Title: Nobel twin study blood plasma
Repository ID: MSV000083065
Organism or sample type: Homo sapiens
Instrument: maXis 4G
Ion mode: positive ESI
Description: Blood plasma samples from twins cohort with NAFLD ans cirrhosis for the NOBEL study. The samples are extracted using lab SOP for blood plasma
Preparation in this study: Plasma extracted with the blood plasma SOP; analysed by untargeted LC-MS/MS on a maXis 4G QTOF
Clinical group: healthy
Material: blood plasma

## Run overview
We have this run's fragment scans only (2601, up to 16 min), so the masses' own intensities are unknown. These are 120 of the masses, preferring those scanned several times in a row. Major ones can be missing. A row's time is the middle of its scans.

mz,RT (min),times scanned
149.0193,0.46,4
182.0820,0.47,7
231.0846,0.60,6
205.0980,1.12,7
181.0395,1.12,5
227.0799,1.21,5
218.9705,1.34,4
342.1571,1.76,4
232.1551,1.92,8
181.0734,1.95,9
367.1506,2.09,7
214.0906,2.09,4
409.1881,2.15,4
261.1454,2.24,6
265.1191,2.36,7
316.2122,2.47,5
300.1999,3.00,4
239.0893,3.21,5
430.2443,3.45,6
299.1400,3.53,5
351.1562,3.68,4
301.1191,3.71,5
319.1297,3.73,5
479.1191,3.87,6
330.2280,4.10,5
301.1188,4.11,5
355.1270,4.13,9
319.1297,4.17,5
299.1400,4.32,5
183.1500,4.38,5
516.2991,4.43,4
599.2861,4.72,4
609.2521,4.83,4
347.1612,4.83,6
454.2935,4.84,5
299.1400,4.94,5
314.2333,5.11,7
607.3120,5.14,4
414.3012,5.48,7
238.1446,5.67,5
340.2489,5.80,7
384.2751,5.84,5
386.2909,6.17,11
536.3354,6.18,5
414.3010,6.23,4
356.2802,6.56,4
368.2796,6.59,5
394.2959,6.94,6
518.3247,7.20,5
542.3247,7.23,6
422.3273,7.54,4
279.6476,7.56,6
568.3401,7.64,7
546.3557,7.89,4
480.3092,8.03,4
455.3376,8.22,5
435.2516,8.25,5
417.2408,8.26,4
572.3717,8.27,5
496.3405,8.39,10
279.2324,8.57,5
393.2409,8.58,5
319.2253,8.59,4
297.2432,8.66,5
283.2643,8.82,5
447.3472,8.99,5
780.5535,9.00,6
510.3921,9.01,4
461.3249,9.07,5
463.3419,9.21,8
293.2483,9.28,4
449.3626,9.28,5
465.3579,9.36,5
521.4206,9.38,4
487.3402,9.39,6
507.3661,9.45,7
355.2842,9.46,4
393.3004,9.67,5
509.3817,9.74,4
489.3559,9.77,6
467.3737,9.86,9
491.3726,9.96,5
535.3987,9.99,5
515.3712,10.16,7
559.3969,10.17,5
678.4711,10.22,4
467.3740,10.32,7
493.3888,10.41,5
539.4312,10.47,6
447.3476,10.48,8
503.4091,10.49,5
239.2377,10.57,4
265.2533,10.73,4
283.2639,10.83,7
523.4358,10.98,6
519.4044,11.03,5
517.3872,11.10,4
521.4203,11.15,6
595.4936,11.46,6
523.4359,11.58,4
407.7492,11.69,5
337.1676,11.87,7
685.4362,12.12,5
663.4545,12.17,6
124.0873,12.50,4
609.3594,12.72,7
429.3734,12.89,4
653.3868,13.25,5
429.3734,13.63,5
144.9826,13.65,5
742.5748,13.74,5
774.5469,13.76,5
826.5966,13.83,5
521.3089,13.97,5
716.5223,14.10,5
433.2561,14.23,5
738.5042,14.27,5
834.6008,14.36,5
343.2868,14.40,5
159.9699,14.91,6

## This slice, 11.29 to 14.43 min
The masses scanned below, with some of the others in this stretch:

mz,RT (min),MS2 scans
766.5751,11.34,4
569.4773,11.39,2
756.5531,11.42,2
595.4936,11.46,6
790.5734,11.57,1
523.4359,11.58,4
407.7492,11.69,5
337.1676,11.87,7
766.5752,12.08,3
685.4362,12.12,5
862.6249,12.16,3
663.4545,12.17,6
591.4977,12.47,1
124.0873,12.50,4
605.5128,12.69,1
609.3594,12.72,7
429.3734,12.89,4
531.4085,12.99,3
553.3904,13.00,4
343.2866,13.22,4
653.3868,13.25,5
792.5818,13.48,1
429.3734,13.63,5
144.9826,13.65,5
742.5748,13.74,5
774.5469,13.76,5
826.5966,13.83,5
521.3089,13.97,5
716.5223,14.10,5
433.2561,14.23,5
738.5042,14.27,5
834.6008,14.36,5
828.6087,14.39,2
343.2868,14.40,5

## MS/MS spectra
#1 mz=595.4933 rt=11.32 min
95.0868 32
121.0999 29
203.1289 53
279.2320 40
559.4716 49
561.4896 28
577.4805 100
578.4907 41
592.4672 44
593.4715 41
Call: Ion formula probably C36H67O6+.

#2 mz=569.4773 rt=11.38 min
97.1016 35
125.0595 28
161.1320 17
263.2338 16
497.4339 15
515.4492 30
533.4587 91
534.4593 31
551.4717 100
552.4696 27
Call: Ion formula probably C34H65O6+. Confidence 0.84.
Assigned peaks: m/z 551.4717 C34H63O5+ | m/z 533.4587 C34H61O4+ | m/z 515.4492 C34H59O3+ | m/z 125.0595 C7H9O2+ | m/z 97.1016 C7H13+

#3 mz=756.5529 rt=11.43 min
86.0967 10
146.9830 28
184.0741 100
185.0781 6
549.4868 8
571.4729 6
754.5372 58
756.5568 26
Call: Likely formula C42H78NO8P ([M+H]+, ion C42H79NO8P+). Confidence 0.84.
Assigned peaks: m/z 756.5568 C42H79NO8P+ (precursor) | m/z 571.4729 C37H63O4+ | m/z 549.4868 C35H65O4+ | m/z 184.0741 C5H15NO4P+ | m/z 86.0967 C5H12N+

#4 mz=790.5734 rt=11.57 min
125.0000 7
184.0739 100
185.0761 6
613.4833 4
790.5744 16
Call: ether phosphatidylcholine; PC O-38:7; C46H80NO7P; [M+H]+.
Assigned peaks: m/z 790.5744 C46H81NO7P+ (precursor) | m/z 184.0739 C5H15NO4P+ | m/z 125.0000 C2H6O4P+

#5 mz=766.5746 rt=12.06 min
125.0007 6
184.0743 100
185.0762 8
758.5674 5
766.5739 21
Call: Composition C44H81NO7P+; not identified further. Confidence 1.00. Class: Glycerophospholipids.
Assigned peaks: m/z 766.5739 C44H81NO7P+ (precursor) | m/z 184.0743 C5H15NO4P+ | m/z 125.0007 C2H6O4P+

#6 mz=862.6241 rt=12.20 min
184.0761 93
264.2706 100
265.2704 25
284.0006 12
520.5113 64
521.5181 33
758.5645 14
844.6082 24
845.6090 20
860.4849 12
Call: Formula: undetermined. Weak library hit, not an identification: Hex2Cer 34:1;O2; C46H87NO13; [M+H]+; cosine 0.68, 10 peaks.

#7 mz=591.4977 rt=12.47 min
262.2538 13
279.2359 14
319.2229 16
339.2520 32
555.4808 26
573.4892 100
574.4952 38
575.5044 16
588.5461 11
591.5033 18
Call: Ion formula probably C37H67O5+. Confidence 0.84.
Assigned peaks: m/z 591.5033 C37H67O5+ (precursor) | m/z 573.4892 C37H65O4+ | m/z 555.4808 C37H63O3+

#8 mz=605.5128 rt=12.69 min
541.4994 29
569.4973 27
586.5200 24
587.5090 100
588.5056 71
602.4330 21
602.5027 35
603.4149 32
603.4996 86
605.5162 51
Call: Ion formula probably C38H69O5+.

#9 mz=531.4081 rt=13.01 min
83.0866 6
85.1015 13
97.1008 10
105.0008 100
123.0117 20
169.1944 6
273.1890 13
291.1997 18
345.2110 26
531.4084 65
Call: [M+H]+ of C30H58O5S; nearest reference CCCCCCCCCCCCOC(=O)CCSCCC(=O)OCCCCCCC(O)CCCCC, or a close isomer. Chain, branch and double-bond positions are not determined. Belongs to Organic acids and derivatives > Carboxylic acids and derivatives.
Assigned peaks: m/z 531.4084 C30H59O5S+ (precursor) | m/z 345.2110 C18H33O4S+ | m/z 291.1997 C15H31O3S+ | m/z 273.1890 C15H29O2S+ | m/z 123.0117 C3H7O3S+ | m/z 105.0008 C3H5O2S+ | m/z 97.1008 C7H13+ | m/z 85.1015 C6H13+ | m/z 83.0866 C6H11+

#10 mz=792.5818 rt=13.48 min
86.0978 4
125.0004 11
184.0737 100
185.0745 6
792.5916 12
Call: Likely formula C42H82NO10P ([M+H]+, ion C42H83NO10P+). Confidence 0.80. Class: Glycerophospholipids.
Assigned peaks: m/z 184.0737 C5H15NO4P+ | m/z 125.0004 C2H6O4P+ | m/z 86.0978 C5H12N+

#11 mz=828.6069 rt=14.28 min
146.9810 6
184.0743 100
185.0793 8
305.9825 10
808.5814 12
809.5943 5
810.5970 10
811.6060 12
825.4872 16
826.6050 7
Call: A weak lead: PC 38:4;O, C46H84NO9P, [M+H]+. What was isolated is the M+2 isotope of that ion. Confidence 0.65.

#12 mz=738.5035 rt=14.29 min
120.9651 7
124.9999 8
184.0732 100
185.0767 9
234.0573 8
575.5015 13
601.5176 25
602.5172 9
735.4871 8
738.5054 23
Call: Ion formula probably C39H74NNaO8P+. Confidence 0.58.
Assigned peaks: m/z 738.5054 C39H74NNaO8P+ (precursor) | m/z 601.5176 C37H70NaO4+ | m/z 575.5015 C35H68NaO4+

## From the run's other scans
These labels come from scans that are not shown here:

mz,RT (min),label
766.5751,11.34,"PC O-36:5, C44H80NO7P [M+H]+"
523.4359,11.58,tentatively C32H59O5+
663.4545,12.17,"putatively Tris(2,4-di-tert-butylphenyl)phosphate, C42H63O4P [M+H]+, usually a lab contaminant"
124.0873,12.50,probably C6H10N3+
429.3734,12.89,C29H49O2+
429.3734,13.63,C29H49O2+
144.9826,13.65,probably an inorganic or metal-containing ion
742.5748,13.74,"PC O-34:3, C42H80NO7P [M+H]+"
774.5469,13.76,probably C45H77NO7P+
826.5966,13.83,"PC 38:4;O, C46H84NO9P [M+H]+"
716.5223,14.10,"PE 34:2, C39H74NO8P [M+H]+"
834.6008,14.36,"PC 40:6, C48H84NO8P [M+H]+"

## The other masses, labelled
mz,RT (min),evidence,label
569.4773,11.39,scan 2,tentatively C34H65O6+
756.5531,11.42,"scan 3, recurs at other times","probably C42H78NO8P [M+H]+ (perhaps background, or a peak's tail)"
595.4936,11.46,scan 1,tentatively C36H67O6+
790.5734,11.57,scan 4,"PC O-38:7, C46H80NO7P [M+H]+"
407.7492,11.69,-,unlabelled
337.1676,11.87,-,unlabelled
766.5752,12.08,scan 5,C44H81NO7P+
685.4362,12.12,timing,"probably [M+Na]+ of the molecule that gives 663.4545 (putatively Tris(2,4-di-tert-butylphenyl)phosphate), usually a lab contaminant"
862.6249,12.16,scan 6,unlabelled
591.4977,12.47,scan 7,tentatively C37H67O5+
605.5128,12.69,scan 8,tentatively C38H69O5+
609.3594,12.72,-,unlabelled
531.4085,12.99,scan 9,"tentatively CCCCCCCCCCCCOC(=O)CCSCCC(=O)OCCCCCCC(O)CCCCC or an isomer, C30H58O5S [M+H]+, usually a lab contaminant"
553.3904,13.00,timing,"probably [M+Na]+ of the molecule that gives 531.4085 (tentatively CCCCCCCCCCCCOC(=O)CCSCCC(=O)OCCCCCCC(O)CCCCC or an isomer), usually a lab contaminant"
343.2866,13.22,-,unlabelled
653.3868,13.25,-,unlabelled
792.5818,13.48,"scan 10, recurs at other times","probably C42H82NO10P [M+H]+ (perhaps background, or a peak's tail)"
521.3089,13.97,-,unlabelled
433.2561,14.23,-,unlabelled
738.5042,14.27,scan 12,tentatively C39H74NNaO8P+
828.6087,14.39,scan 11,perhaps an isotope peak of C46H85NO9P+
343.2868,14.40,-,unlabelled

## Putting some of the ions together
- At 12.17 min, 2 masses probably come from one molecule, putatively Tris(2,4-di-tert-butylphenyl)phosphate (C42H63O4P), usually a lab contaminant: 663.4545 [M+H]+ and 685.4362 [M+Na]+.
- At 12.99 min, 2 masses probably come from one molecule, tentatively CCCCCCCCCCCCOC(=O)CCSCCC(=O)OCCCCCCC(O)CCCCC or an isomer (C30H58O5S), usually a lab contaminant: 531.4085 [M+H]+ and 553.3904 [M+Na]+.